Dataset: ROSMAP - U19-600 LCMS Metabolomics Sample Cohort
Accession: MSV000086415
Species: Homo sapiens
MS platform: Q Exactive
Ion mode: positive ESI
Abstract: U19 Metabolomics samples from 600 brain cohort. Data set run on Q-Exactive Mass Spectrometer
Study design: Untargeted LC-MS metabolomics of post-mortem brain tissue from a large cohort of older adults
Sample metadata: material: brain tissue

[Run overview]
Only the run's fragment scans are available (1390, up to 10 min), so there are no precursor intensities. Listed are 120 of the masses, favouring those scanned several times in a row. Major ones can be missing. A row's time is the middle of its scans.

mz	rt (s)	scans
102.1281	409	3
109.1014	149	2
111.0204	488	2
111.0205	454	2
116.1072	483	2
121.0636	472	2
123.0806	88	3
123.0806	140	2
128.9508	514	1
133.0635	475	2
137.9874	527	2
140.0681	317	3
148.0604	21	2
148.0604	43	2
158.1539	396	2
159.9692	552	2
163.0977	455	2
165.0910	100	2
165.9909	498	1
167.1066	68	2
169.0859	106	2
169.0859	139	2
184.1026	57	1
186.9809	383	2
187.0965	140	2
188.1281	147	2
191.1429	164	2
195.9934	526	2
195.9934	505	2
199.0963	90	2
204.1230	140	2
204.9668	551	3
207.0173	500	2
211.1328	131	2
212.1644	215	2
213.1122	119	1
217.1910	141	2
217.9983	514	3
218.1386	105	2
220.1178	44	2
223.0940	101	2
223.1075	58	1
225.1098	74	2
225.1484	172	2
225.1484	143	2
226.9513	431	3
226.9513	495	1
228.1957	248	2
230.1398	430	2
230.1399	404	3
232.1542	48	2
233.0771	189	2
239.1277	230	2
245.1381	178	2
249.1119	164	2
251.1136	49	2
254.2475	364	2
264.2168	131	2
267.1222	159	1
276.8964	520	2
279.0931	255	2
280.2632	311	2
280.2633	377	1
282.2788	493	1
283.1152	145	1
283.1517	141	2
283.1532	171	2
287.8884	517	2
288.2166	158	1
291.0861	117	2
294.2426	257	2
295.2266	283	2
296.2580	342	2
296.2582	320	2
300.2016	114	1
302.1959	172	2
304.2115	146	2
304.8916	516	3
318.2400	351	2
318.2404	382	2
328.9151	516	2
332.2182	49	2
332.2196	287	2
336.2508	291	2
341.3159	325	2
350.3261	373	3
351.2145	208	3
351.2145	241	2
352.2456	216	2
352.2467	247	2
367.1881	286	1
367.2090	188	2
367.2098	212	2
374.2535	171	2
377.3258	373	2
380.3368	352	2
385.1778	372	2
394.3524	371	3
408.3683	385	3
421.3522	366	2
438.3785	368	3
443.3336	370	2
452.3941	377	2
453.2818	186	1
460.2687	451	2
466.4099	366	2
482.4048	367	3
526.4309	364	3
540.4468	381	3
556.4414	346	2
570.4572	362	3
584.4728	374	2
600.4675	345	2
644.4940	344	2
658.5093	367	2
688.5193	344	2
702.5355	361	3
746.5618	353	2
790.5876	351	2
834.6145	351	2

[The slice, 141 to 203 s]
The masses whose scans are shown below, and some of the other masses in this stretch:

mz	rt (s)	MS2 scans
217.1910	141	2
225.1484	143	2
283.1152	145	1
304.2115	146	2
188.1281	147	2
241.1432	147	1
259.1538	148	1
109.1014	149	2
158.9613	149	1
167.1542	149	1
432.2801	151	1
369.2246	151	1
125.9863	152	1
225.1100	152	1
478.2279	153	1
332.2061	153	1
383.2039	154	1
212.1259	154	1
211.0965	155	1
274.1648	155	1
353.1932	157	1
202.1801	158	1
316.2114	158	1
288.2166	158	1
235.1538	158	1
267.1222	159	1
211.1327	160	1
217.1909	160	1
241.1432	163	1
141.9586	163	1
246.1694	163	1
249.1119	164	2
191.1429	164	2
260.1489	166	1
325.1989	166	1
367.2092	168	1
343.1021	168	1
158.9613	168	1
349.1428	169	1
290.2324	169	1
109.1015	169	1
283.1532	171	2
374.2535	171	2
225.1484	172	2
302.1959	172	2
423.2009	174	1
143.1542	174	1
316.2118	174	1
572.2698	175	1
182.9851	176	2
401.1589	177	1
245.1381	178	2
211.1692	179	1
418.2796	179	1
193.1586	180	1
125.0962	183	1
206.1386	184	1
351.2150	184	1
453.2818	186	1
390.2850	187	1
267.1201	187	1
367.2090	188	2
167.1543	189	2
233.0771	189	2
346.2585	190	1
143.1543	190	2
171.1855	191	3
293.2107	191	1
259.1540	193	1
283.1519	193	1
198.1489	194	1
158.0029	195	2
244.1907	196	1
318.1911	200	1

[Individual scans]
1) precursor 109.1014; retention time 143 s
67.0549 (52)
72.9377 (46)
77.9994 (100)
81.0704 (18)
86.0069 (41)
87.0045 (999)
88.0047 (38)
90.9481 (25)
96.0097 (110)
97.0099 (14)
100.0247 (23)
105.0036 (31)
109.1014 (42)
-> The ion is C8H13+. A better scan would help confirm this. Much of the strong signal is not assigned to this ion.

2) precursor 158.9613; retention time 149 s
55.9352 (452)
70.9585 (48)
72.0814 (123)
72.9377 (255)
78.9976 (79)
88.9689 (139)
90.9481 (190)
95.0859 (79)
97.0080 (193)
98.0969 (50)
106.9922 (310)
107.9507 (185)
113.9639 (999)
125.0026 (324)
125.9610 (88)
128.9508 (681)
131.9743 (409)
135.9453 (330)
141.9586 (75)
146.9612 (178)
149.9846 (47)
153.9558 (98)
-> Reads as inorganic or metal-containing ion. Confidence 0.80.

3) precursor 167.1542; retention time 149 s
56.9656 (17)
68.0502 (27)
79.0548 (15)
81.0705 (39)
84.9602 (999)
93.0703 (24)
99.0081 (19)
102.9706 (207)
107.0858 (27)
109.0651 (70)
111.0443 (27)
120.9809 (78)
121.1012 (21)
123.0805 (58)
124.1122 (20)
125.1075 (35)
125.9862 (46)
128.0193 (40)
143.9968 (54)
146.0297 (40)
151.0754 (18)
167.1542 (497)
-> The ion is C10H19N2+. This ion alone may not settle the call. Much of the strong signal is not assigned to this ion.

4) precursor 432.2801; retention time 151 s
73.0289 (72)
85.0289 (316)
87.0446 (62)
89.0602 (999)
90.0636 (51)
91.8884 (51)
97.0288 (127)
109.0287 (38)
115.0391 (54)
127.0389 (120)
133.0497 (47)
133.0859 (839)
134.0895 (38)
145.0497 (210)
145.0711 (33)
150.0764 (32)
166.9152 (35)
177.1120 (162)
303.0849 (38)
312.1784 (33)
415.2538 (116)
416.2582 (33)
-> Tentatively Nonaethylene glycol, OCCOCCOCCOCCOCCOCCOCCOCCOCCO (C18H38O10, [M+NH4]+). Confidence 0.67.
Peak assignments:
- 73.0289: C3H5O2+
- 85.0289: C4H5O2+
- 87.0446: C4H7O2+
- 89.0602: C4H9O2+
- 97.0288: C5H5O2+
- 115.0391: C5H7O3+
- 127.0389: C6H7O3+
- 133.0497: C5H9O4+
- 133.0859: C6H13O3+
- 145.0497: C6H9O4+
- 177.1120: C8H17O4+
- 415.2538: C18H39O10+ loss of NH3
Structure candidates for C18H38O10 [M+NH4]+, most likely first:
- Nonaethylene glycol, OCCOCCOCCOCCOCCOCCOCCOCCOCCO (0.67)
- none of these (0.33)

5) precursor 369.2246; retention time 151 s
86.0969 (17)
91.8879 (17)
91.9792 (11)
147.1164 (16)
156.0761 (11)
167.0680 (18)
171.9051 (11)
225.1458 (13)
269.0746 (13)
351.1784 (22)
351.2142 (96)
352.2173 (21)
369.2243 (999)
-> Precursor loses H2O to 351.2142. Small ions: 86.0969 C5H12N+. Possible markers: 86.0969 (leucine or isoleucine immonium).

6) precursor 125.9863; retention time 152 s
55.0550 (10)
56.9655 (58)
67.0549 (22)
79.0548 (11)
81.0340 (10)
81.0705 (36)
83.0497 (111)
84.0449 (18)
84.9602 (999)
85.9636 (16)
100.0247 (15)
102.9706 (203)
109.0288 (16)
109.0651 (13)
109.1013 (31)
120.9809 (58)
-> Reads as calcium adduct ion (CaC3H4NO2+). Confidence 0.65.

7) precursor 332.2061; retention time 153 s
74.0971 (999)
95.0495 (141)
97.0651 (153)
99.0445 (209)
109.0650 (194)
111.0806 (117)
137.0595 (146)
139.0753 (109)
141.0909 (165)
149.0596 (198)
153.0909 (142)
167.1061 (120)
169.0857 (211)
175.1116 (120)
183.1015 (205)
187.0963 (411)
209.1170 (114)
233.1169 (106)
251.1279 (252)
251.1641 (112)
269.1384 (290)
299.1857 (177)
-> Tentative composition C16H30NO6+. A better scan would help confirm this. Confidence 0.75.
Peak assignments:
- 95.0495: C6H7O+
- 97.0651: C6H9O+
- 99.0445: C5H7O2+
- 109.0650: C7H9O+
- 111.0806: C7H11O+
- 137.0595: C8H9O2+
- 139.0753: C8H11O2+
- 141.0909: C8H13O2+
- 149.0596: C9H9O2+
- 153.0909: C9H13O2+
- 167.1061: C10H15O2+
- 169.0857: C9H13O3+
- 175.1116: C12H15O+
- 183.1015: C10H15O3+
- 187.0963: C9H15O4+
- 233.1169: C14H17O3+
- 251.1279: C14H19O4+
- 251.1641: C15H23O3+
- 269.1384: C14H21O5+

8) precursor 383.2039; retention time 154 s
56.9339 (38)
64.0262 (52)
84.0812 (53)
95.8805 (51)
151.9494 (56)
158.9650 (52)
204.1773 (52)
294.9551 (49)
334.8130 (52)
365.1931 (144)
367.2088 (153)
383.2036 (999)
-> Precursor loses H2O to 365.1931. Small ions: 84.0812 C5H10N+. Possible markers: 84.0812 (lysine or pipecolate immonium).

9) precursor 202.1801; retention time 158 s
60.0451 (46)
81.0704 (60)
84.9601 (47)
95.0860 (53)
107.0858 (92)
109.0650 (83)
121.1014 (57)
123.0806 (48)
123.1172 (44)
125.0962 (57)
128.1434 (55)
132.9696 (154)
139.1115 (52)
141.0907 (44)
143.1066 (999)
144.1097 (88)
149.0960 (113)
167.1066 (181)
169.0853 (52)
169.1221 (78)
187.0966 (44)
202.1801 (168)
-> Ion C11H24NO2+, likely [M]+ of C11H24NO2; structure open. Confidence 0.75. Likely class: Organonitrogen compounds.
Peak assignments:
- 60.0451: C2H6NO+
- 81.0704: C6H9+
- 95.0860: C7H11+
- 107.0858: C8H11+
- 109.0650: C7H9O+
- 121.1014: C9H13+
- 123.1172: C9H15+
- 125.0962: C8H13O+
- 128.1434: C8H18N+ loss of C3H6O2
- 139.1115: C9H15O+
- 143.1066: C8H15O2+ loss of C3H9N
- 202.1801: C11H24NO2+ precursor
Structure candidates for C11H24NO2 [M]+, most likely first:
- Hexanoylcholine, CCCCCC(=O)OCC[N+](C)(C)C (0.18)
- 2-(2,3-dimethylbutanoyloxy)ethyl-trimethylazanium, CC(C)C(C)C(=O)OCC[N+](C)(C)C (0.04)
- none of these (0.78)

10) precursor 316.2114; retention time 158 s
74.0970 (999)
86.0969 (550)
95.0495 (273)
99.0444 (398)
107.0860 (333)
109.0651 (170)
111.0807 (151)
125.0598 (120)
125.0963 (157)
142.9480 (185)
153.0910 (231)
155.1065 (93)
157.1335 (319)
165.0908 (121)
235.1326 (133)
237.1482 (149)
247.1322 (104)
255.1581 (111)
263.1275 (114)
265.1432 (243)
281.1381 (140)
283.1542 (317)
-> Tentative composition C16H30NO5+. A better scan would help confirm this. Confidence 0.71.
Peak assignments:
- 74.0970: C4H12N+
- 86.0969: C5H12N+
- 95.0495: C6H7O+
- 99.0444: C5H7O2+
- 107.0860: C8H11+
- 109.0651: C7H9O+
- 111.0807: C7H11O+
- 125.0598: C7H9O2+
- 125.0963: C8H13O+
- 153.0910: C9H13O2+
- 155.1065: C9H15O2+
- 165.0908: C10H13O2+
- 235.1326: C14H19O3+
- 237.1482: C14H21O3+

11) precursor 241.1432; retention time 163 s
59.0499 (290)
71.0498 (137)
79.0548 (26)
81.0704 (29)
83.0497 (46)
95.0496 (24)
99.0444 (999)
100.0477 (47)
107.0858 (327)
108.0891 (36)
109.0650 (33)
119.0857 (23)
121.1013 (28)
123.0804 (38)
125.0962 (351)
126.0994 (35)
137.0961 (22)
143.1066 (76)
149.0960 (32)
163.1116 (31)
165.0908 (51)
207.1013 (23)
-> Ion C13H21O4+, likely [M+H]+ of C13H20O4; structure open. Confidence 0.86.
Peak assignments:
- 59.0499: C3H7O+
- 71.0498: C4H7O+
- 83.0497: C5H7O+
- 99.0444: C5H7O2+
- 107.0858: C8H11+
- 125.0962: C8H13O+
- 143.1066: C8H15O2+ loss of C5H6O2
- 165.0908: C10H13O2+ loss of C3H8O2
Structure candidates for C13H20O4 [M+H]+, most likely first:
- 6,6-dimethylundecane-2,5,7,10-tetrone, CC(=O)CCC(=O)C(C)(C)C(=O)CCC(C)=O (in silico) (0.13)
- tridecane-2,5,9,12-tetrone, CC(=O)CCC(=O)CCCC(=O)CCC(C)=O (0.08)
- CC12CCC3(OO1)C(C)(C)CCC(=O)C3(C)O2 (0.03)
- none of these (0.76)

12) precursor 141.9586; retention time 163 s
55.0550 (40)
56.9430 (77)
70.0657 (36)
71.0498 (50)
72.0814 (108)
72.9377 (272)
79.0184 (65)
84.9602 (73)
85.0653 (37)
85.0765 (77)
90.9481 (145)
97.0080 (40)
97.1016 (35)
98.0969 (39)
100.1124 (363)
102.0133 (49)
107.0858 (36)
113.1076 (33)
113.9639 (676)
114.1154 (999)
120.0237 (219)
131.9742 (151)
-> Reads as inorganic or metal-containing ion. Confidence 0.80.

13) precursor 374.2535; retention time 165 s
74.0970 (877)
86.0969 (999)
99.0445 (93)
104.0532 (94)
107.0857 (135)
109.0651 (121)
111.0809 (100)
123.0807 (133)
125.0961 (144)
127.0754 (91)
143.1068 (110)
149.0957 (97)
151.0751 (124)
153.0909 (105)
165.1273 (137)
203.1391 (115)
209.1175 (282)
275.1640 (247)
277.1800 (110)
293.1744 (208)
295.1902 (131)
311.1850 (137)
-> The ion is C19H36NO6+. A better scan would help confirm this. Confidence 0.92.
Peak assignments:
- 74.0970: C4H12N+
- 86.0969: C5H12N+
- 99.0445: C5H7O2+
- 107.0857: C8H11+
- 109.0651: C7H9O+
- 111.0809: C7H11O+
- 123.0807: C8H11O+
- 125.0961: C8H13O+
- 127.0754: C7H11O2+
- 143.1068: C8H15O2+
- 149.0957: C10H13O+
- 151.0751: C9H11O2+
- 153.0909: C9H13O2+
- 165.1273: C11H17O+
- 275.1640: C17H23O3+
- 277.1800: C17H25O3+
- 293.1744: C17H25O4+
- 295.1902: C17H27O4+
- 311.1850: C17H27O5+

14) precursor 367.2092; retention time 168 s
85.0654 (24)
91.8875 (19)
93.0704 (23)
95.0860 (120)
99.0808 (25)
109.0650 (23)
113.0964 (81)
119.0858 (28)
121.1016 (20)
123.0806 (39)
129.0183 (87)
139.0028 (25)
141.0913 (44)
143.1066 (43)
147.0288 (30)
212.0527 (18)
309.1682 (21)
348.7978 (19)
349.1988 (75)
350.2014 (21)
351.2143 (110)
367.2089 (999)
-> Tentative composition C18H32NaO6+. A better scan would help confirm this. Confidence 0.82.
Peak assignments:
- 85.0654: C5H9O+
- 93.0704: C7H9+
- 95.0860: C7H11+
- 99.0808: C6H11O+
- 109.0650: C7H9O+
- 113.0964: C7H13O+
- 119.0858: C9H11+
- 121.1016: C9H13+
- 123.0806: C8H11O+
- 129.0183: C5H5O4+
- 141.0913: C8H13O2+
- 143.1066: C8H15O2+
- 147.0288: C5H7O5+
- 309.1682: C15H26NaO5+ loss of C3H6O
- 349.1988: C18H30NaO5+ loss of H2O
- 367.2089: C18H32NaO6+ precursor

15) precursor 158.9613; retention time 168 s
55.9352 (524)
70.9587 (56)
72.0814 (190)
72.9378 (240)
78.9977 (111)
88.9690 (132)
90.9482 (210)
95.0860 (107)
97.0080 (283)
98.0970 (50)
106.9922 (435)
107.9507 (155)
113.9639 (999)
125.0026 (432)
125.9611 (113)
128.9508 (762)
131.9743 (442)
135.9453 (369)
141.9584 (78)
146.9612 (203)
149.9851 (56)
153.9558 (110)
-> Reads as salt cluster ion. Confidence 0.80.

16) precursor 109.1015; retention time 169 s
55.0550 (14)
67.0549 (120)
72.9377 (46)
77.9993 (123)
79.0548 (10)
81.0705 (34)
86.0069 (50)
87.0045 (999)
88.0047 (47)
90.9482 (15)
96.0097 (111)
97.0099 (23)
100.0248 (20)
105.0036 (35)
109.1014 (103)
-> The ion is C8H13+. A better scan would help confirm this. Much of the strong signal is not assigned to this ion.

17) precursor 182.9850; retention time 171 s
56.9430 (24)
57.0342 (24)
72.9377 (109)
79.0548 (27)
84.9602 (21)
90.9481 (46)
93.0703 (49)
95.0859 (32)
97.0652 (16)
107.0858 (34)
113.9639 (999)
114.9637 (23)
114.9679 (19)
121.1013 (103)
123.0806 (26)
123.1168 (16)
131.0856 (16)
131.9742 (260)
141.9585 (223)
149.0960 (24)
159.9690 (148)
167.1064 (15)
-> Reads as inorganic or metal-containing ion. Confidence 0.80.

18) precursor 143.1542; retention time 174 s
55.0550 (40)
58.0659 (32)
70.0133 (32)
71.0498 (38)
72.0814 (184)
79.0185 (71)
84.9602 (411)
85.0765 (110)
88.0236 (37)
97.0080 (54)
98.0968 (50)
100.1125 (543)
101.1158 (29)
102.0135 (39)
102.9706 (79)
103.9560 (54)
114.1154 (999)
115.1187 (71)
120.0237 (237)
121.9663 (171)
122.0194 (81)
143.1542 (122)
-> Ion C8H19N2+, likely [M+H]+ of C8H18N2; structure open. Confidence 0.83.
Peak assignments:
- 72.0814: C4H10N+ loss of C4H9N
- 85.0765: C4H9N2+ loss of C4H10
- 98.0968: C6H12N+ loss of C2H7N
- 100.1125: C6H14N+ loss of C2H5N
- 143.1542: C8H19N2+ precursor

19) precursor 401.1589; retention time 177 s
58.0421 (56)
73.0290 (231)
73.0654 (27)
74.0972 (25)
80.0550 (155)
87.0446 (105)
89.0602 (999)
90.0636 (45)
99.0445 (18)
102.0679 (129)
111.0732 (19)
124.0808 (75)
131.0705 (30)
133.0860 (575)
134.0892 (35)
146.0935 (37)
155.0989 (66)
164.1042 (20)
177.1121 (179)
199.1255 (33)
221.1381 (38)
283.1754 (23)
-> Ion C22H25O7+, likely [M+H]+ of C22H24O7; structure open. Confidence 0.73.
Peak assignments:
- 73.0290: C3H5O2+
- 87.0446: C4H7O2+
- 89.0602: C4H9O2+
- 133.0860: C6H13O3+
- 177.1121: C8H17O4+

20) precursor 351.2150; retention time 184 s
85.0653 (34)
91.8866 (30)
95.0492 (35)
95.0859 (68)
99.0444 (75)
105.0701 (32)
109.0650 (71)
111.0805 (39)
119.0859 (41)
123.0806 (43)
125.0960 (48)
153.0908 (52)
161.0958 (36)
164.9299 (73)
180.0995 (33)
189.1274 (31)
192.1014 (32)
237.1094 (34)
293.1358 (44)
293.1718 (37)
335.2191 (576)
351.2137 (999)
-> Small ions: 125.0960 C8H13O+, 123.0806 C8H11O+, 119.0859 C9H11+, 111.0805 C7H11O+, 109.0650 C7H9O+, 105.0701 C8H9+, 99.0444 C5H7O2+, 95.0859 C7H11+, 95.0492 C6H7O+, 85.0653 C5H9O+.

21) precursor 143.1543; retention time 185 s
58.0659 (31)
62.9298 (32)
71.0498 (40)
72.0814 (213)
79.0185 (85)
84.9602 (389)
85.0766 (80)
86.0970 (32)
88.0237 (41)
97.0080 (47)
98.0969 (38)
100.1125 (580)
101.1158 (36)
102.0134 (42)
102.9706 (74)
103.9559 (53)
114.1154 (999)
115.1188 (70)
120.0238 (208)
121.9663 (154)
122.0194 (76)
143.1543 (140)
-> Ion C8H19N2+, likely [M+H]+ of C8H18N2; structure open. Confidence 0.83.
Peak assignments:
- 72.0814: C4H10N+ loss of C4H9N
- 85.0766: C4H9N2+ loss of C4H10
- 100.1125: C6H14N+ loss of C2H5N
- 143.1543: C8H19N2+ precursor

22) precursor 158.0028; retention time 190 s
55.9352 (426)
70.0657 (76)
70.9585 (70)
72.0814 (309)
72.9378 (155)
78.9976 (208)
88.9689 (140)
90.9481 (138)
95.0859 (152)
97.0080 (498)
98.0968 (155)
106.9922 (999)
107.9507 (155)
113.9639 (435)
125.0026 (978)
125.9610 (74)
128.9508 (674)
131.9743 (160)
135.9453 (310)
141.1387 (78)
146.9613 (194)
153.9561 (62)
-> Reads as iron adduct ion (FeC5H10O2+). A better scan would help confirm this. Confidence 0.95.

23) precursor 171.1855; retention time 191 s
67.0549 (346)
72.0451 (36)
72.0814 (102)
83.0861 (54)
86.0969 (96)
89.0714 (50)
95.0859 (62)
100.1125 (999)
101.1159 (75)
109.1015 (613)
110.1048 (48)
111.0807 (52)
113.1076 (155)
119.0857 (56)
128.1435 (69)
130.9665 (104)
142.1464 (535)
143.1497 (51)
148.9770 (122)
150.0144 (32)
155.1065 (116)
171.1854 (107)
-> Ion C10H23N2+, likely [M+H]+ of C10H22N2; structure open. Confidence 0.85.
Peak assignments:
- 67.0549: C5H7+
- 72.0814: C4H10N+ loss of C6H13N
- 83.0861: C6H11+ loss of C4H12N2
- 86.0969: C5H12N+ loss of C5H11N
- 100.1125: C6H14N+ loss of C4H9N
- 113.1076: C6H13N2+ loss of C4H10
- 128.1435: C8H18N+ loss of C2H5N
- 171.1854: C10H23N2+ precursor

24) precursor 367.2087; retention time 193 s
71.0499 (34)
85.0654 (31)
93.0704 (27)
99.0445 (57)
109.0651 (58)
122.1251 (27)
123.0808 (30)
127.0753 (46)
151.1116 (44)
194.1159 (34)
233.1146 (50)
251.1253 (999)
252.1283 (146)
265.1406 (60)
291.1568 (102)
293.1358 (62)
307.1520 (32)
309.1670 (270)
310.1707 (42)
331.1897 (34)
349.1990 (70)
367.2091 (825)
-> Ion C18H32NaO6+, likely [M+Na]+ of C18H32O6; structure open. Confidence 0.83.
Peak assignments:
- 99.0445: C5H7O2+
- 109.0651: C7H9O+
- 127.0753: C7H11O2+
- 151.1116: C10H15O+
- 233.1146: C12H18NaO3+
- 251.1253: C12H20NaO4+
- 265.1406: C13H22NaO4+
- 291.1568: C15H24NaO4+ loss of C3H8O2
- 293.1358: C14H22NaO5+ loss of C4H10O
- 309.1670: C15H26NaO5+ loss of C3H6O
- 349.1990: C18H30NaO5+ loss of H2O
- 367.2091: C18H32NaO6+ precursor

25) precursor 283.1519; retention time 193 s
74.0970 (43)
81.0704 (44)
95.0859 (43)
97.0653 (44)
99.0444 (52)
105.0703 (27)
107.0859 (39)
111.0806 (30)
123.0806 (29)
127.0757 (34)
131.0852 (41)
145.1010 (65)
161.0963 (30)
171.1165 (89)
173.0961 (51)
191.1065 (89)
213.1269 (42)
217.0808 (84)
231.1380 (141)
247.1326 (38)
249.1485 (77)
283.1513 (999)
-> Small ions: 145.1010 C11H13+, 127.0757 C7H11O2+, 111.0806 C7H11O+, 107.0859 C8H11+, 105.0703 C8H9+, 99.0444 C5H7O2+, 97.0653 C6H9O+, 95.0859 C7H11+, 81.0704 C6H9+.

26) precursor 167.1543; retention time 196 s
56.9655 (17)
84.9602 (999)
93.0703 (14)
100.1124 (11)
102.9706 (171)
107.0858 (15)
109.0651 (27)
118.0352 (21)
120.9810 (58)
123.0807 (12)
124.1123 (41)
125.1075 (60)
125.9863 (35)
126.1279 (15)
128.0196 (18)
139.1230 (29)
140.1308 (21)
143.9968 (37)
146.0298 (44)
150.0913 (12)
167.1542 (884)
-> Tentative composition C10H19N2+. The call may need more than this one scan. Much of the strong signal is not assigned to this ion.

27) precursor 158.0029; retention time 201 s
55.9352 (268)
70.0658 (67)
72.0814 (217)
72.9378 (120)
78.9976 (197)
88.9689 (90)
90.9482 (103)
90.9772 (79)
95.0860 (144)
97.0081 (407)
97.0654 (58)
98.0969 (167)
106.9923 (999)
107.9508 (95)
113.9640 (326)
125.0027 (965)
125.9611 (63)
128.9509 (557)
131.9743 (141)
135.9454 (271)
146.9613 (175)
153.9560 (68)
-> Unknown.

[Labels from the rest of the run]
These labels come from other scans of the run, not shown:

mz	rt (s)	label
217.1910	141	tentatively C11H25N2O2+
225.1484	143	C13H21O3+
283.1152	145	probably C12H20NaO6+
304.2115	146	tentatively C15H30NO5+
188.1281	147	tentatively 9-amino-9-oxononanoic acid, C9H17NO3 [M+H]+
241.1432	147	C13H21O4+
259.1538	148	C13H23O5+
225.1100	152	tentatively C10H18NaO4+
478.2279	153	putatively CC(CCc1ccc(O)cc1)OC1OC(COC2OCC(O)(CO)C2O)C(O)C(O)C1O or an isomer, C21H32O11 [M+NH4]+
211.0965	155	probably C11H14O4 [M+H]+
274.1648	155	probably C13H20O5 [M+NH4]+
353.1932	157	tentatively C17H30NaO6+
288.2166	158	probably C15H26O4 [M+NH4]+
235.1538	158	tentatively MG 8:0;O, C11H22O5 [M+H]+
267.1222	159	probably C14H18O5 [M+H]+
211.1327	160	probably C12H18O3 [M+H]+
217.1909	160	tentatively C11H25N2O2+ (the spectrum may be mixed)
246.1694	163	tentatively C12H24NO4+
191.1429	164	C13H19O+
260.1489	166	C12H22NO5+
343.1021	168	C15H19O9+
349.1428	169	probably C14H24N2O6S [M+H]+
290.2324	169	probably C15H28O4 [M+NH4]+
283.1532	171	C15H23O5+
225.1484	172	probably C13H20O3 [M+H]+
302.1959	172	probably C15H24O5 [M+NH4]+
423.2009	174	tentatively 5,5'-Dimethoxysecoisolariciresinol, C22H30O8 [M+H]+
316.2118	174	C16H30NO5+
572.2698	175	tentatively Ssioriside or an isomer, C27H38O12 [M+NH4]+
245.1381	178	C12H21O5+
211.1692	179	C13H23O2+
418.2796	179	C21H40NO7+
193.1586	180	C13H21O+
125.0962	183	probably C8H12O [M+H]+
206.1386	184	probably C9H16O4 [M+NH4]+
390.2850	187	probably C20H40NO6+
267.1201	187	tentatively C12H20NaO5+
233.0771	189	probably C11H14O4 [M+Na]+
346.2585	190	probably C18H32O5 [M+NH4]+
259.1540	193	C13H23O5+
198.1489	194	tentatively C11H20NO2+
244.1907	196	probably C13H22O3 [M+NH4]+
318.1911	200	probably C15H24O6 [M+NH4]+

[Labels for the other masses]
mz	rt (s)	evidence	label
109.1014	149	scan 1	probably C8H13+ (the spectrum may be mixed)
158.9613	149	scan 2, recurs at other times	probably an inorganic or metal-containing ion (perhaps background, or a peak's tail)
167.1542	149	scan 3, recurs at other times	probably C10H19N2+ (the spectrum may be mixed) (perhaps background, or a peak's tail)
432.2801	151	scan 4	tentatively Nonaethylene glycol, C18H38O10 [M+NH4]+, usually a lab contaminant
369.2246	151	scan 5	unassigned
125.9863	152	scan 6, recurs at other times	probably a calcium adduct ion (perhaps background, or a peak's tail)
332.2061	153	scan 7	tentatively C16H30NO6+
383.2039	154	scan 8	unassigned
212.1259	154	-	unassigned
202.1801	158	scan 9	probably C11H24NO2 [M]+
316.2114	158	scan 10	tentatively C16H30NO5+
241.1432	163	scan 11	probably C13H20O4 [M+H]+
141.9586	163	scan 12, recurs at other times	probably an inorganic or metal-containing ion (perhaps background, or a peak's tail)
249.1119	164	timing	probably [M+H-H2O]+ of the molecule that gives 267.1222 (C14H18O5)
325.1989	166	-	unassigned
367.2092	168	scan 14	tentatively C18H32NaO6+
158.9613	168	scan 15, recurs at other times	probably a salt cluster ion (perhaps background, or a peak's tail)
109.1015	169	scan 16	probably C8H13+ (the spectrum may be mixed)
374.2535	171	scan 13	probably C19H36NO6+
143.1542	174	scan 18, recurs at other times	probably C8H18N2 [M+H]+ (perhaps background, or a peak's tail)
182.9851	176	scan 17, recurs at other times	probably an inorganic or metal-containing ion (perhaps background, or a peak's tail)
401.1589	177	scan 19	probably C22H24O7 [M+H]+
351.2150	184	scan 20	unassigned
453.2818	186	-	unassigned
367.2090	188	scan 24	probably C18H32O6 [M+Na]+
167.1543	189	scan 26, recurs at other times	tentatively C10H19N2+ (the spectrum may be mixed) (perhaps background, or a peak's tail)
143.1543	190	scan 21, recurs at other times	probably C8H18N2 [M+H]+ (perhaps background, or a peak's tail)
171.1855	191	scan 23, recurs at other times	probably C10H22N2 [M+H]+ (perhaps background, or a peak's tail)
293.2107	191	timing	probably [M+H-2H2O]+ of the molecule that gives 346.2585 (C18H32O5)
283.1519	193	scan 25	unassigned
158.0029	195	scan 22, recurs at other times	probably an iron adduct ion (perhaps background, or a peak's tail)

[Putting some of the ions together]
- At 159 s, 2 masses probably come from one molecule, C14H18O5: 267.1222 [M+H]+ and 249.1119 [M+H-H2O]+.
- At 190 s, 2 masses probably come from one molecule, C18H32O5: 346.2585 [M+NH4]+ and 293.2107 [M+H-2H2O]+.